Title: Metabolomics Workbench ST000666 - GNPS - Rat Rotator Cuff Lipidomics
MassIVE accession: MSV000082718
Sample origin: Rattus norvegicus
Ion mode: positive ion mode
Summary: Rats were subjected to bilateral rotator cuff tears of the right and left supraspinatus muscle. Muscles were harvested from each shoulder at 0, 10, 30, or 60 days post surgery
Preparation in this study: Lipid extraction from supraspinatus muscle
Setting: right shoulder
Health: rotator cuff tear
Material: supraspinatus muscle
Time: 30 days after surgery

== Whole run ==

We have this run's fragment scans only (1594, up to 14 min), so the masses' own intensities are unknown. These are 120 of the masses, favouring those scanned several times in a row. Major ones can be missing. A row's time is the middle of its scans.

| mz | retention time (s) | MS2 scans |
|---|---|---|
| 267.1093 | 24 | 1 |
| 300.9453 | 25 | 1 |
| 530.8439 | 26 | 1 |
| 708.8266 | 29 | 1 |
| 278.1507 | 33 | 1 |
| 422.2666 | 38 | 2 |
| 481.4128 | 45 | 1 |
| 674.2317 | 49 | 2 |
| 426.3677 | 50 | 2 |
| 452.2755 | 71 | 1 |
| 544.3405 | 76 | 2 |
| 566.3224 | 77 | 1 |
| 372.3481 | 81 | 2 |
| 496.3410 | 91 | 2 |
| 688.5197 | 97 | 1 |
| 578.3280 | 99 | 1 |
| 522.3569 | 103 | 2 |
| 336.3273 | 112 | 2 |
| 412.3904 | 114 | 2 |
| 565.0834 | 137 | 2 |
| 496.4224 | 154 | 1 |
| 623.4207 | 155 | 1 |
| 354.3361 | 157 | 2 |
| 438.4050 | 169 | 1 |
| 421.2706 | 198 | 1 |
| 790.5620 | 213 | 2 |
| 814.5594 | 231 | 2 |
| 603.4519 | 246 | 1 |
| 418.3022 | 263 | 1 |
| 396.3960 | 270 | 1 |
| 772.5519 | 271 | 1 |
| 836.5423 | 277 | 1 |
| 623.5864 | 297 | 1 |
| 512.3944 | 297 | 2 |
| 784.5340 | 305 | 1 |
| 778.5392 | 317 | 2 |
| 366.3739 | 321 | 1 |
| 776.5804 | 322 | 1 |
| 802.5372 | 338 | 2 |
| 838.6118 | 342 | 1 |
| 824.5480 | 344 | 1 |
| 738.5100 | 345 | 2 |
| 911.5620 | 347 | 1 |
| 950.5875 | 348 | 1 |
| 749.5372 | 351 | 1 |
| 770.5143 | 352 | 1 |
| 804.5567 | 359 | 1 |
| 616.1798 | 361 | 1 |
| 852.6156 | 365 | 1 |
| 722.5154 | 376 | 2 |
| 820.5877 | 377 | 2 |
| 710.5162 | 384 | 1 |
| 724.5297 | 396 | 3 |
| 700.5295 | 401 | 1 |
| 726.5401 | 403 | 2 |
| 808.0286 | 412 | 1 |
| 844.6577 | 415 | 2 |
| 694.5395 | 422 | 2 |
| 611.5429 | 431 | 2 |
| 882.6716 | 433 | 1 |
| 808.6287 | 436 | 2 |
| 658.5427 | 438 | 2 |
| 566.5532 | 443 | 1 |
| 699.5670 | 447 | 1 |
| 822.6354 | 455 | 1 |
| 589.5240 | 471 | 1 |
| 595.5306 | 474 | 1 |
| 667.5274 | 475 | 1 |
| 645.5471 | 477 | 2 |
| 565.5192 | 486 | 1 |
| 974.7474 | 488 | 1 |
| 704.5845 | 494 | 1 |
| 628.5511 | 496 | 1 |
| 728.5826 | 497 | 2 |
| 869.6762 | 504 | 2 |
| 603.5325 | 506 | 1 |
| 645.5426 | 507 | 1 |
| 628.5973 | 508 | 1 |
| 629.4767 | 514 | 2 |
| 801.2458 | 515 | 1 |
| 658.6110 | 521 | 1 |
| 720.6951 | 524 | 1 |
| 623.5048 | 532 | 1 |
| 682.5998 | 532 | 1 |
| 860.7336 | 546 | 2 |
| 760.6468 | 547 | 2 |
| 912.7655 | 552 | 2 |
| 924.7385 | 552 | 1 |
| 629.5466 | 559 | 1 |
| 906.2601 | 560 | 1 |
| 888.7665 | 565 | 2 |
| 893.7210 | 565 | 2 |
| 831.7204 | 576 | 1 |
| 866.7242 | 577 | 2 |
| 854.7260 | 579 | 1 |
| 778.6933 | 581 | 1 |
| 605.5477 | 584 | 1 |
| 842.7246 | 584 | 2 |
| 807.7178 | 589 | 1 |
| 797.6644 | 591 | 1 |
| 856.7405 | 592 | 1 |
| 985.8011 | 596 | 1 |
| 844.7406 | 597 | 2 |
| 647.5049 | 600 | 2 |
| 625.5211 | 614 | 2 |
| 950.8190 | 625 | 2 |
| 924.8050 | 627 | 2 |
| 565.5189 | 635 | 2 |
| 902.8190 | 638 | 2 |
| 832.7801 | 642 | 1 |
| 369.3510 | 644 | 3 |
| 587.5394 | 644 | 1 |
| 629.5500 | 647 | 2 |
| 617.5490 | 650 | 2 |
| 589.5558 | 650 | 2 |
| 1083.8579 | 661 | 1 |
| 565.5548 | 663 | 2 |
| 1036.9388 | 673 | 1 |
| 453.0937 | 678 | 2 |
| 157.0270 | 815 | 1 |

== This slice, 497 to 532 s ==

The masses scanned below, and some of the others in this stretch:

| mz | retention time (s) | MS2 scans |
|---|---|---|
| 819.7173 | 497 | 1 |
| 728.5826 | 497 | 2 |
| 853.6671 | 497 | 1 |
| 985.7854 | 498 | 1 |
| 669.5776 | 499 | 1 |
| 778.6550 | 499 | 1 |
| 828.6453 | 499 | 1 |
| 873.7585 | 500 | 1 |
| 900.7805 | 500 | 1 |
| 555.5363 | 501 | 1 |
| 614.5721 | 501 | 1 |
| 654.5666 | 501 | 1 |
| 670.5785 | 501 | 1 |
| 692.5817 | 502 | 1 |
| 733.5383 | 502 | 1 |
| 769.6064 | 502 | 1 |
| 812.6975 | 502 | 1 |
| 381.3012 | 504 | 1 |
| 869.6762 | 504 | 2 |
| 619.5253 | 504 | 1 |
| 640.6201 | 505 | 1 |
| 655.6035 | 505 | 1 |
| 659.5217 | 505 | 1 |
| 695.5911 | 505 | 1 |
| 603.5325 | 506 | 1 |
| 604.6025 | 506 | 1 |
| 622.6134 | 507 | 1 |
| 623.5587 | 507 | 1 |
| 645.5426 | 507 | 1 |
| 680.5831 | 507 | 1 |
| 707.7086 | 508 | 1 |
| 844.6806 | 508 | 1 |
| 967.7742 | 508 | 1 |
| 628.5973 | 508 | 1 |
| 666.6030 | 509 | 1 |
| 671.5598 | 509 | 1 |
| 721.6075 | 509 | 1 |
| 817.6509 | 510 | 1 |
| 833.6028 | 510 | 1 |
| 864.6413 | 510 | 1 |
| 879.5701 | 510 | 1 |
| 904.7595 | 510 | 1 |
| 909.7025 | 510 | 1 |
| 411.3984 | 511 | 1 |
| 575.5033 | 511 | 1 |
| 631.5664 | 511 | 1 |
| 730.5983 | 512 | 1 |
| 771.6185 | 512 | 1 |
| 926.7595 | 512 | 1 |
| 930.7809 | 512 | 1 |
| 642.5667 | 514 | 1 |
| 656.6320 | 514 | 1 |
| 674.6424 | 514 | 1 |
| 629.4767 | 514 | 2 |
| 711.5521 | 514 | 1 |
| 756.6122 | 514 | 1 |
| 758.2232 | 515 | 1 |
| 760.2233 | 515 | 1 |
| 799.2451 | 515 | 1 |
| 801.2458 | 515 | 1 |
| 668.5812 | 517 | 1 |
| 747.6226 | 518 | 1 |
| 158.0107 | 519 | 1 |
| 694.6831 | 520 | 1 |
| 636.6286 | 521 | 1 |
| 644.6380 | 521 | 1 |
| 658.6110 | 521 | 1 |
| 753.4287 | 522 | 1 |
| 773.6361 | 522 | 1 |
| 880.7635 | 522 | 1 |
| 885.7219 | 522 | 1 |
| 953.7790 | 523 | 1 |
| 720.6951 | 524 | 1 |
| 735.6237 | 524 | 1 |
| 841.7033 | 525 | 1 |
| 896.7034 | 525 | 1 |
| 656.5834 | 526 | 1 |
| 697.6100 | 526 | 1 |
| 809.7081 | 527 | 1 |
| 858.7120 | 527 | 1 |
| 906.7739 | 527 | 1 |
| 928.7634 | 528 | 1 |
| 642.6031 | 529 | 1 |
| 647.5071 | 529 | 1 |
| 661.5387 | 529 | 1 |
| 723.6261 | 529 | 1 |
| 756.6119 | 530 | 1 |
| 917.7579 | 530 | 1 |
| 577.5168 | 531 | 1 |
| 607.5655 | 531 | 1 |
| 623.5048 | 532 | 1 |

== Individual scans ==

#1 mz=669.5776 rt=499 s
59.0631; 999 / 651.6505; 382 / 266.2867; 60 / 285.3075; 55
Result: Ion formula C39H77N2O6+; adduct and structure open. This ion alone may not settle the call.

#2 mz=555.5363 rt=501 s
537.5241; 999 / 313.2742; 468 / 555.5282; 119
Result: Ion formula C35H71O4+; adduct and structure open. Confidence 1.00.
Peak assignments: 313.2742: C19H37O3+ | 537.5241: C35H69O3+ (loss of H2O)

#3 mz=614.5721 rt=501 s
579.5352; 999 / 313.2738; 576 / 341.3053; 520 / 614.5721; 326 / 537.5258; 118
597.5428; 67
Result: DG 16:0_18:0, C37H72O5, [M+NH4]+; diacylglycerol by its class-specific fragments.
Peak assignments: 313.2738: C19H37O3+ | 341.3053: C21H41O3+ | 537.5258: C35H69O3+ (loss of C2H7NO2) | 579.5352: C37H71O4+ (loss of H2O + NH3) | 597.5428: C37H73O5+ (loss of NH3) | 614.5721: C37H76NO5+ precursor

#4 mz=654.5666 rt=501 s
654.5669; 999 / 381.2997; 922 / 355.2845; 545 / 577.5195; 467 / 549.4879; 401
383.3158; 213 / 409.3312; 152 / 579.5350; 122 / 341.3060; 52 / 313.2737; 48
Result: Ion formula C39H76NO6+; adduct and structure open. Confidence 0.99.
Peak assignments: 313.2737: C19H37O3+ | 341.3060: C21H41O3+ | 355.2845: C21H39O4+ | 381.2997: C23H41O4+ | 383.3158: C23H43O4+ | 409.3312: C25H45O4+ | 549.4879: C35H65O4+ (loss of C4H11NO2) | 577.5195: C37H69O4+ (loss of C2H7NO2) | 579.5350: C37H71O4+ (loss of C2H5NO2) | 654.5669: C39H76NO6+ precursor

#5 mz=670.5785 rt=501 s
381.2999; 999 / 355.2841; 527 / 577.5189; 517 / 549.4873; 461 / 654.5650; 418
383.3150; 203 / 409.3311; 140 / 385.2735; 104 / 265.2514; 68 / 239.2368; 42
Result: Tentative composition C43H76NO4+. Confidence 0.59.
Peak assignments: 239.2368: C16H31O+ | 265.2514: C18H33O+ | 355.2841: C21H39O4+ | 381.2999: C23H41O4+ | 383.3150: C23H43O4+ | 385.2735: C25H37O3+ | 409.3311: C25H45O4+ | 549.4873: C35H65O4+ (loss of C8H11N) | 577.5189: C37H69O4+ (loss of C6H7N)

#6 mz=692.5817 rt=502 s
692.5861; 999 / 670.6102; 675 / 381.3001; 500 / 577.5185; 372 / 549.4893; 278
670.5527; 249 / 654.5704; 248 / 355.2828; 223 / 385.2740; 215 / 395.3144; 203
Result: Tentative composition C42H78NO6+. This scan alone may not settle the call. Confidence 0.77.
Peak assignments: 355.2828: C21H39O4+ | 381.3001: C23H41O4+ | 395.3144: C24H43O4+ | 549.4893: C35H65O4+ (loss of C7H13NO2) | 577.5185: C37H69O4+ (loss of C5H9NO2) | 654.5704: C39H76NO6+ (loss of C3H2) | 692.5861: C42H78NO6+ precursor

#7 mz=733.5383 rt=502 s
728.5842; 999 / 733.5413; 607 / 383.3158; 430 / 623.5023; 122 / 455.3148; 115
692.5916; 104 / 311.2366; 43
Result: Tentative composition C45H74NaO6+. This ion alone may not settle the call.

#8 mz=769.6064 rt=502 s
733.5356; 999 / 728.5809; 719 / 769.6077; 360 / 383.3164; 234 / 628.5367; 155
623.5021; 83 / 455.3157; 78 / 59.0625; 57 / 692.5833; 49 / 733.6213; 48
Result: Tentative composition C47H81N2O6+. This ion alone may not settle the call. Confidence 0.61.
Peak assignments: 383.3164: C23H43O4+ | 455.3157: C29H43O4+ | 692.5833: C42H78NO6+ (loss of C5H3N) | 728.5809: C45H78NO6+ (loss of C2H3N) | 769.6077: C47H81N2O6+ precursor

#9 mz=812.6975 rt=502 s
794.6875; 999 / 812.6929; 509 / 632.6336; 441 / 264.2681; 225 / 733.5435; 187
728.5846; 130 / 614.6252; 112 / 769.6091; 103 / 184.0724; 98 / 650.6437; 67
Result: Ion C48H94NO8+, likely [M+H]+ of C48H93NO8; structure open. Confidence 0.97.
Peak assignments: 264.2681: C18H34N+ | 614.6252: C42H80NO+ (loss of C6H14O7) | 632.6336: C42H82NO2+ (loss of C6H12O6) | 650.6437: C42H84NO3+ (loss of C6H10O5) | 794.6875: C48H92NO7+ (loss of H2O) | 812.6929: C48H94NO8+ precursor

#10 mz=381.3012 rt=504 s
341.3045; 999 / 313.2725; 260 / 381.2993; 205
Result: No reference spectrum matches. Tentative formulas, best first: C23H41O4+, score 0.88.

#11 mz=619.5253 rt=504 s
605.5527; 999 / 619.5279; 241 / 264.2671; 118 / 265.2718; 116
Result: Elutes with scan 3, and together they fit one molecule, C37H72O5, as [M+NH4]+ there and [M+Na]+ here. The ion is then C37H72NaO5+.

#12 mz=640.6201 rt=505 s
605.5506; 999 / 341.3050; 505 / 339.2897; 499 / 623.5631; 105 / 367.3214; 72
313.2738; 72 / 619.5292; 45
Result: Ion formula C40H82NO4+; adduct and structure open.

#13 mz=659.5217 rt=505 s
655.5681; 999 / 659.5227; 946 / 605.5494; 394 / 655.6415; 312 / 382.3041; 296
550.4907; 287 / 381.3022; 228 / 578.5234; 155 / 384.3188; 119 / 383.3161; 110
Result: Tentative composition C39H72NaO6+. This scan alone may not settle the call.

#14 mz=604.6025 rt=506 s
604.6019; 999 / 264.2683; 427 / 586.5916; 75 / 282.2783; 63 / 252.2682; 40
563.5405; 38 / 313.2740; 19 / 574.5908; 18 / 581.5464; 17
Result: Ion formula C40H78NO2+; adduct and structure open. Confidence 0.99. Class: Sphingolipids.
Peak assignments: 252.2682: C17H34N+ | 264.2683: C18H34N+ | 282.2783: C18H36NO+ | 574.5908: C39H76NO+ (loss of CH2O) | 586.5916: C40H76NO+ (loss of H2O) | 604.6019: C40H78NO2+ precursor

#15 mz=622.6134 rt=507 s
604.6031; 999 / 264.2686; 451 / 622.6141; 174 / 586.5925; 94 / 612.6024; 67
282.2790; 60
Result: Level 3: Cer 18:1;O2/22:0 | C40H79NO3 | [M+H]+. Double-bond positions are not determined.
Peak assignments: 264.2686: C18H34N+ | 282.2790: C18H36NO+ | 586.5925: C40H76NO+ (loss of 2 H2O) | 604.6031: C40H78NO2+ (loss of H2O) | 622.6141: C40H80NO3+ precursor

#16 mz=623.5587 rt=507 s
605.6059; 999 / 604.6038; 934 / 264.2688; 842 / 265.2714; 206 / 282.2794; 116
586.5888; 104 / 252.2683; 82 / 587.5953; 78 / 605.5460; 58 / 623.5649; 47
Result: Tentative composition C39H75O5+. Much of the strong signal is not assigned to this ion.

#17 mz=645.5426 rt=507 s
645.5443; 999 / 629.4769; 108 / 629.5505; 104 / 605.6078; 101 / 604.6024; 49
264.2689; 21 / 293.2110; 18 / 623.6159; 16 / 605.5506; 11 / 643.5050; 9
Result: Likely inorganic or metal-containing ion. Confidence 0.65.

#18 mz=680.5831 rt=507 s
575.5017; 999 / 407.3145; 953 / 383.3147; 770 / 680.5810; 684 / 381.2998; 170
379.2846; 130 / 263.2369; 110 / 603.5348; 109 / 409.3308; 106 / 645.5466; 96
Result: Ion C41H78NO6+, likely [M+NH4]+ of C41H74O6; structure open. Confidence 1.00. Class: Glycerolipids.
Peak assignments: 263.2369: C18H31O+ | 379.2846: C23H39O4+ | 381.2998: C23H41O4+ | 383.3147: C23H43O4+ | 407.3145: C25H43O4+ | 409.3308: C25H45O4+ | 575.5017: C37H67O4+ (loss of C4H11NO2) | 603.5348: C39H71O4+ (loss of C2H7NO2) | 645.5466: C41H73O5+ (loss of H2O + NH3) | 680.5810: C41H78NO6+ precursor

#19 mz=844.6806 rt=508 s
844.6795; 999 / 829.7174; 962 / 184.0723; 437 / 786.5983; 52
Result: Ion formula C48H95NO8P+; adduct and structure open.

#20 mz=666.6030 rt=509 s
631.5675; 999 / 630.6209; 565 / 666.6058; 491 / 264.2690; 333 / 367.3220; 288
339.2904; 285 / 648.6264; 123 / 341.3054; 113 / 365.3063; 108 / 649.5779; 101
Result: Ion formula C41H80NO5+; adduct and structure open. Confidence 0.99. Class: Glycerolipids.
Peak assignments: 264.2690: C18H34N+ | 339.2904: C21H39O3+ | 341.3054: C21H41O3+ | 365.3063: C23H41O3+ | 367.3220: C23H43O3+ | 631.5675: C41H75O4+ (loss of H2O + NH3) | 649.5779: C41H77O5+ (loss of NH3) | 666.6058: C41H80NO5+ precursor

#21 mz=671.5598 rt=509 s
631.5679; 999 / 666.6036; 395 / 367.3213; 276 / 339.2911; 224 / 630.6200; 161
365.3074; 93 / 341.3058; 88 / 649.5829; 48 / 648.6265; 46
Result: Tentative composition C41H76NaO5+. Confidence 0.54.
Peak assignments: 339.2911: C21H39O3+ | 341.3058: C21H41O3+ | 365.3074: C23H41O3+ | 367.3213: C23H43O3+

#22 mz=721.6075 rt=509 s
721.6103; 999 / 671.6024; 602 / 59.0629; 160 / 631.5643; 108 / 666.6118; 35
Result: Tentative composition C43H81N2O6+. This ion alone may not settle the call.

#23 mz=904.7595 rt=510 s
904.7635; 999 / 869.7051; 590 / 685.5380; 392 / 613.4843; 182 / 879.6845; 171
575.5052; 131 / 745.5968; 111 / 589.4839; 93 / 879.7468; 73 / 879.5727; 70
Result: Ion formula C55H102NO8+; adduct and structure open. This scan alone may not settle the call.

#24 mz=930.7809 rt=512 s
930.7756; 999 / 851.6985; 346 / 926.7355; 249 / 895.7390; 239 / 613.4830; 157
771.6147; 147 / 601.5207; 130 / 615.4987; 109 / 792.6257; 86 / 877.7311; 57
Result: Ion formula C57H104NO8+; adduct and structure open. Confidence 0.92. Class: Glycerolipids. This scan alone may not settle the call.
Peak assignments: 601.5207: C39H69O4+ | 613.4830: C39H65O5+ | 615.4987: C39H67O5+ | 771.6147: C48H83O7+ (loss of C9H21NO) | 851.6985: C54H93NO6+• | 877.7311: C57H97O6+ (loss of 2 H2O + NH3) | 895.7390: C57H99O7+ (loss of H2O + NH3) | 930.7756: C57H104NO8+ precursor

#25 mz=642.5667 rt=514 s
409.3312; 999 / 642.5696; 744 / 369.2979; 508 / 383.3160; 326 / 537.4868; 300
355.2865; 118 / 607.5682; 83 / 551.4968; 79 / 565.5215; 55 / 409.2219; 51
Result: Ion formula C38H76NO6+; adduct and structure open.

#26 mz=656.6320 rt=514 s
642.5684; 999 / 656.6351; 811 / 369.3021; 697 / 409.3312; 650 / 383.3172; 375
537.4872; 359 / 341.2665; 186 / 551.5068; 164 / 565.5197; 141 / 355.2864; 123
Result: Tentative composition C44H82NO2+. This scan alone may not settle the call. Much of the strong signal is not assigned to this ion.

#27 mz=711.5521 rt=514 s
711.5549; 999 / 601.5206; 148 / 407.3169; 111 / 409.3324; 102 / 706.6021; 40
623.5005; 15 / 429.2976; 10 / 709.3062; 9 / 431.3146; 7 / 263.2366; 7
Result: Tentative composition C43H76NaO6+.
Peak assignments: 263.2366: C18H31O+ | 407.3169: C25H43O4+ | 409.3324: C25H45O4+ | 429.2976: C25H42NaO4+ | 711.5549: C43H76NaO6+ precursor

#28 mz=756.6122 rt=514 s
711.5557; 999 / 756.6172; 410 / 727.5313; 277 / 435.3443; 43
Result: Tentative composition C47H82NO6+.
Peak assignments: 711.5557: C45H75O6+ (loss of C2H7N) | 756.6172: C47H82NO6+ precursor

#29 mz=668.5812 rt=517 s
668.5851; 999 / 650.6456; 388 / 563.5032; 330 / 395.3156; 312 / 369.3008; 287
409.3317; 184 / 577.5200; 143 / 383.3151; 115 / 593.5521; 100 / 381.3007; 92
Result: Ion formula C40H78NO6+; adduct and structure open. Confidence 0.97. Class: Glycerolipids.
Peak assignments: 369.3008: C22H41O4+ | 381.3007: C23H41O4+ | 383.3151: C23H43O4+ | 395.3156: C24H43O4+ | 409.3317: C25H45O4+ | 563.5032: C36H67O4+ (loss of C4H11NO2) | 577.5200: C37H69O4+ (loss of C3H9NO2) | 593.5521: C38H73O4+ (loss of C2H5NO2) | 668.5851: C40H78NO6+ precursor

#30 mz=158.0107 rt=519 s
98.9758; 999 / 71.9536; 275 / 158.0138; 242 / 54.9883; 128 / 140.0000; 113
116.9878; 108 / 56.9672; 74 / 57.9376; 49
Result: Likely inorganic or metal-containing ion. Confidence 0.80.

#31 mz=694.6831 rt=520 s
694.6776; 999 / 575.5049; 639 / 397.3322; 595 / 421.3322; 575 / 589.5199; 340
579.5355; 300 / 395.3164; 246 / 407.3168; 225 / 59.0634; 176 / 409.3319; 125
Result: Likely inorganic or metal-containing ion. This scan alone may not settle the call. Confidence 0.78.

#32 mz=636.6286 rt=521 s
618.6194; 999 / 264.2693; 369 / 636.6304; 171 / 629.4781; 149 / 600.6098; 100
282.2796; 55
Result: Fragments are those of a ceramide. Mass fits Cer 18:1;O2/23:0, C41H81NO3, as [M+H]+.
Peak assignments: 264.2693: C18H34N+ | 282.2796: C18H36NO+ | 600.6098: C41H78NO+ (loss of 2 H2O) | 618.6194: C41H80NO2+ (loss of H2O) | 636.6304: C41H82NO3+ precursor

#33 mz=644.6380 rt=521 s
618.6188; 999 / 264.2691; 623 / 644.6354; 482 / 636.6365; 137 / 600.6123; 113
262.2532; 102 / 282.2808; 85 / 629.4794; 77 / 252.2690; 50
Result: Tentative composition C43H82NO2+. Confidence 0.68.
Peak assignments: 252.2690: C17H34N+ | 262.2532: C18H32N+ | 264.2691: C18H34N+ | 282.2808: C18H36NO+ | 618.6188: C41H80NO2+ (loss of C2H2) | 644.6354: C43H82NO2+ precursor

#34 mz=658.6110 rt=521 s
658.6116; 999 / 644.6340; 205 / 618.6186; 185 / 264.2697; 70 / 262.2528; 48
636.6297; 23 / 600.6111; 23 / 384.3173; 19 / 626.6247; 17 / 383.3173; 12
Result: Elutes with scan 32, and together they fit one molecule, C41H81NO3, as [M+H]+ there and [M+Na]+ here. The ion is then C41H81NNaO3+.
Peak assignments: 262.2528: C18H32N+ | 264.2697: C18H34N+ | 600.6111: C41H78NO+ | 658.6116: C41H81NNaO3+ precursor

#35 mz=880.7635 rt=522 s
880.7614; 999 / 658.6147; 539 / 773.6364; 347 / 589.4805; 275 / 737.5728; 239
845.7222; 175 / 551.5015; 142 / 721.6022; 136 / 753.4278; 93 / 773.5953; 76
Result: Ion formula C53H102NO8+; adduct and structure open. This scan alone may not settle the call.

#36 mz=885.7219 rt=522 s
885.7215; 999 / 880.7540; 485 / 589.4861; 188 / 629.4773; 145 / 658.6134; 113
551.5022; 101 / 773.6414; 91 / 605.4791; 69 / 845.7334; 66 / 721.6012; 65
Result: Tentative composition C55H97O8+. This ion alone may not settle the call. Confidence 0.63.
Peak assignments: 551.5022: C35H67O4+ | 589.4861: C37H65O5+ | 605.4791: C37H65O6+ | 629.4773: C39H65O6+ | 721.6012: C44H81O7+ (loss of C11H16O) | 773.6414: C52H85O4+ | 885.7215: C55H97O8+ precursor

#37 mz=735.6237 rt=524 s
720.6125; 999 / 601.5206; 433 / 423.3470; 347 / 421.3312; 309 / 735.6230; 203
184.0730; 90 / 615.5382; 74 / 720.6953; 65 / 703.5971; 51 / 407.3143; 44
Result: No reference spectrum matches. Tentative formulas, best first: C44H83N2O6+, score 0.11.

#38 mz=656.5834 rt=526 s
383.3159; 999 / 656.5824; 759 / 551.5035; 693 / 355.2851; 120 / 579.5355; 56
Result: Ion formula C39H78NO6+; adduct and structure open. Confidence 0.99.
Peak assignments: 355.2851: C21H39O4+ | 383.3159: C23H43O4+ | 551.5035: C35H67O4+ (loss of C4H11NO2) | 579.5355: C37H71O4+ (loss of C2H7NO2) | 656.5824: C39H78NO6+ precursor

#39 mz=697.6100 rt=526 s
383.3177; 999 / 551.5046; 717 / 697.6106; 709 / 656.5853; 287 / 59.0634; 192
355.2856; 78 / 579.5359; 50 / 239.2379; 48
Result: Ion formula C41H81N2O6+; adduct and structure open. This ion alone may not settle the call. Confidence 0.93.
Peak assignments: 239.2379: C16H31O+ | 355.2856: C21H39O4+ | 383.3177: C23H43O4+ | 551.5046: C35H67O4+ (loss of C6H14N2O2) | 579.5359: C37H71O4+ (loss of C4H10N2O2) | 656.5853: C39H78NO6+ (loss of C2H3N) | 697.6106: C41H81N2O6+ precursor

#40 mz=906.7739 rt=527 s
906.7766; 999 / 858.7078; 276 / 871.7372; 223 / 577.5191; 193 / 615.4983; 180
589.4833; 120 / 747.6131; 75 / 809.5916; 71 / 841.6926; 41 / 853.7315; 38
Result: Ion formula C55H104NO8+; adduct and structure open. Confidence 0.99. Class: Glycerolipids.
Peak assignments: 577.5191: C37H69O4+ | 589.4833: C37H65O5+ | 747.6131: C46H83O7+ (loss of C9H21NO) | 853.7315: C55H97O6+ (loss of 2 H2O + NH3) | 871.7372: C55H99O7+ (loss of H2O + NH3) | 906.7766: C55H104NO8+ precursor

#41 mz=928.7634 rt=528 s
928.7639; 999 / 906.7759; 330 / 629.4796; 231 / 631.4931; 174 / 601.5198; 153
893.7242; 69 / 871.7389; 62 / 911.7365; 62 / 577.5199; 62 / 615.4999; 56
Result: Ion formula C55H103NNaO8+; adduct and structure open. This ion alone may not settle the call. Confidence 0.96.
Peak assignments: 629.4796: C37H66NaO6+ | 911.7365: C55H100NaO8+ (loss of NH3) | 928.7639: C55H103NNaO8+ precursor

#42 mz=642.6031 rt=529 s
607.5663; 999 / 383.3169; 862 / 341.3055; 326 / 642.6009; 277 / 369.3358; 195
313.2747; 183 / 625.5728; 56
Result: Fragments are those of a diacylglycerol. Mass fits DG 36:0, C39H76O5, as [M+NH4]+.
Peak assignments: 313.2747: C19H37O3+ | 341.3055: C21H41O3+ | 369.3358: C23H45O3+ | 607.5663: C39H75O4+ (loss of H2O + NH3) | 642.6009: C39H80NO5+ precursor

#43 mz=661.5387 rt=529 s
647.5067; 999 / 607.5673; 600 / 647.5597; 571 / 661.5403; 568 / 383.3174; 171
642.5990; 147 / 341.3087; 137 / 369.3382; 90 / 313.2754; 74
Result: Ion formula C39H74NaO6+; adduct and structure open. This ion alone may not settle the call. Much of the strong signal is not assigned to this ion.

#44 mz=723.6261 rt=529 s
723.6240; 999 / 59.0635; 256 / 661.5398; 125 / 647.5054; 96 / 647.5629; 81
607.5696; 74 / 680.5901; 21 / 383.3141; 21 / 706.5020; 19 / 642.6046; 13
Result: Tentative composition C43H83N2O6+. This ion alone may not settle the call.

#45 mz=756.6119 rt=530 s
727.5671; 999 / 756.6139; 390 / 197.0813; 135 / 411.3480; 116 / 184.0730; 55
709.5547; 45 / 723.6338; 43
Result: Tentative composition C47H82NO6+. This scan alone may not settle the call. Much of the strong signal is not assigned to this ion.

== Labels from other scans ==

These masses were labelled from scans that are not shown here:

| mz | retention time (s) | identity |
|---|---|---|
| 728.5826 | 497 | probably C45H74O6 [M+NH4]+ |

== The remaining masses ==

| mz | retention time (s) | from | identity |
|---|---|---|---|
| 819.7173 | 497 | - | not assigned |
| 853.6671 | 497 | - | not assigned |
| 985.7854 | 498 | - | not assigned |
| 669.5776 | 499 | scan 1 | probably C39H77N2O6+ |
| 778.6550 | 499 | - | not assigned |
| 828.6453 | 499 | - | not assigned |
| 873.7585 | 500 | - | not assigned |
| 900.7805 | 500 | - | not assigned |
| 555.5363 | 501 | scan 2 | C35H71O4+ |
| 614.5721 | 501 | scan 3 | DG 16:0_18:0, C37H72O5 [M+NH4]+ |
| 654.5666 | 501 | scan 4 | C39H76NO6+ |
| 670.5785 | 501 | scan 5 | tentatively C43H76NO4+ |
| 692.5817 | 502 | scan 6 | tentatively C42H78NO6+ |
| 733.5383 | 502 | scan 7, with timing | probably [M+Na]+ of the molecule that gives 728.5826 (C45H74O6) |
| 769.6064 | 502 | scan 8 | tentatively C47H81N2O6+ |
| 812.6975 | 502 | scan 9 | probably C48H93NO8 [M+H]+ |
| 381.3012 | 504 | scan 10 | not assigned |
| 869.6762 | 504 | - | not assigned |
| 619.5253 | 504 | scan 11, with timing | probably [M+Na]+ of the molecule that gives 614.5721 (DG 16:0_18:0) |
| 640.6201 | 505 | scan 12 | probably C40H82NO4+ |
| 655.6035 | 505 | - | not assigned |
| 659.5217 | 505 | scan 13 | tentatively C39H72NaO6+ |
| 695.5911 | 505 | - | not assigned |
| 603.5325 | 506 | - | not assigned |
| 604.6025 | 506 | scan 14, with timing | probably [M+H-H2O]+ of the molecule that gives 622.6134 (Cer 18:1;O2/22:0) |
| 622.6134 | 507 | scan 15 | Cer 18:1;O2/22:0, C40H79NO3 [M+H]+ |
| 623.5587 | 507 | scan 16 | tentatively C39H75O5+ (the spectrum may be mixed) |
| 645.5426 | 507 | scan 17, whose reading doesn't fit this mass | not assigned |
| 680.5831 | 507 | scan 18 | probably C41H74O6 [M+NH4]+ |
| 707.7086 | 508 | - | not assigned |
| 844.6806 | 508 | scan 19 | probably C48H95NO8P+ |
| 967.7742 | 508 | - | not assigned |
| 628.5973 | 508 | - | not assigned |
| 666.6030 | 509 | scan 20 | C41H80NO5+ |
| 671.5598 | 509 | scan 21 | tentatively C41H76NaO5+ |
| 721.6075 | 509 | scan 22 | tentatively C43H81N2O6+ |
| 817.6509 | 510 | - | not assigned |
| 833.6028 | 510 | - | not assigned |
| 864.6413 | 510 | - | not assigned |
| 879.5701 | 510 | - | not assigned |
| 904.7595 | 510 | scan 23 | probably C55H102NO8+ |
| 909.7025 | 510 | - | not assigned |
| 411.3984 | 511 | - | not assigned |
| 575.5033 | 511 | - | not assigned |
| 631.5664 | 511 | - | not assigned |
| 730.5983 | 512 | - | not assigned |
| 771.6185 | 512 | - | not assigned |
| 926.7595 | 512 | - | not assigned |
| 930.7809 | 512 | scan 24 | probably C57H104NO8+ |
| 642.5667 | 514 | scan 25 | probably C38H76NO6+ |
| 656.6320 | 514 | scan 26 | tentatively C44H82NO2+ (the spectrum may be mixed) |
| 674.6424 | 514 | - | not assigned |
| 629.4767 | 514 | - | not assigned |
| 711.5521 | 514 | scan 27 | tentatively C43H76NaO6+ |
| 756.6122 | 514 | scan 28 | tentatively C47H82NO6+ |
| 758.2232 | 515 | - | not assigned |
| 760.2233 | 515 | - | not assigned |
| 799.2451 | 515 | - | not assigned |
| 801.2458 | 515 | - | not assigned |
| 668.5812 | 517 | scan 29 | C40H78NO6+ |
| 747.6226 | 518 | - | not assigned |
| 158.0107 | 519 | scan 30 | probably an inorganic or metal-containing ion |
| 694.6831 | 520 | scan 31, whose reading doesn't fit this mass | not assigned |
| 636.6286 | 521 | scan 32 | Cer 18:1;O2/23:0, C41H81NO3 [M+H]+ |
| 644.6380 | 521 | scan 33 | tentatively C43H82NO2+ |
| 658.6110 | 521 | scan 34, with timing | probably [M+Na]+ of the molecule that gives 636.6286 (Cer 18:1;O2/23:0) |
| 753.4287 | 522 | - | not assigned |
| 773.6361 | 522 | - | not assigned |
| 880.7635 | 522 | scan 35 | probably C53H102NO8+ |
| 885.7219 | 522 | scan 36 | tentatively C55H97O8+ |
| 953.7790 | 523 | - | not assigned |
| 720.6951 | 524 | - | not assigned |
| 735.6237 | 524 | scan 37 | not assigned |
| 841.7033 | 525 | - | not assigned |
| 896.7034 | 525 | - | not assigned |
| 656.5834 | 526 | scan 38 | C39H78NO6+ |
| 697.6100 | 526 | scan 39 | probably C41H81N2O6+ |
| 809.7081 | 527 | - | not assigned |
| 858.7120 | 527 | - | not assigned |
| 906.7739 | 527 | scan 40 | C55H104NO8+ |
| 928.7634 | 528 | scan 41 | probably C55H103NNaO8+ |
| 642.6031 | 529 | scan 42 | DG 36:0, C39H76O5 [M+NH4]+ |
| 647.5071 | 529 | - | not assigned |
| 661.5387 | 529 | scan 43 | probably C39H74NaO6+ (the spectrum may be mixed) |
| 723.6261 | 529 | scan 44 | tentatively C43H83N2O6+ |
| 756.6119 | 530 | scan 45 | tentatively C47H82NO6+ (the spectrum may be mixed) |
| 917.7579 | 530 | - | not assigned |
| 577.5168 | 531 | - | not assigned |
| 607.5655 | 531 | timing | probably [M+H-H2O]+ of the molecule that gives 642.6031 (DG 36:0) |
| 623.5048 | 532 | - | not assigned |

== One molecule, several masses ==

- At 497 s, 2 masses probably come from one molecule, C45H74O6: 728.5826 [M+NH4]+ and 733.5383 [M+Na]+.
- At 501 s, 2 masses probably come from one molecule, DG 16:0_18:0 (C37H72O5): 614.5721 [M+NH4]+ and 619.5253 [M+Na]+.
- At 507 s, 2 masses probably come from one molecule, Cer 18:1;O2/22:0 (C40H79NO3): 622.6134 [M+H]+ and 604.6025 [M+H-H2O]+.
- At 521 s, 2 masses probably come from one molecule, Cer 18:1;O2/23:0 (C41H81NO3): 636.6286 [M+H]+ and 658.6110 [M+Na]+.
- At 529 s, 2 masses probably come from one molecule, DG 36:0 (C39H76O5): 642.6031 [M+NH4]+ and 607.5655 [M+H-H2O]+.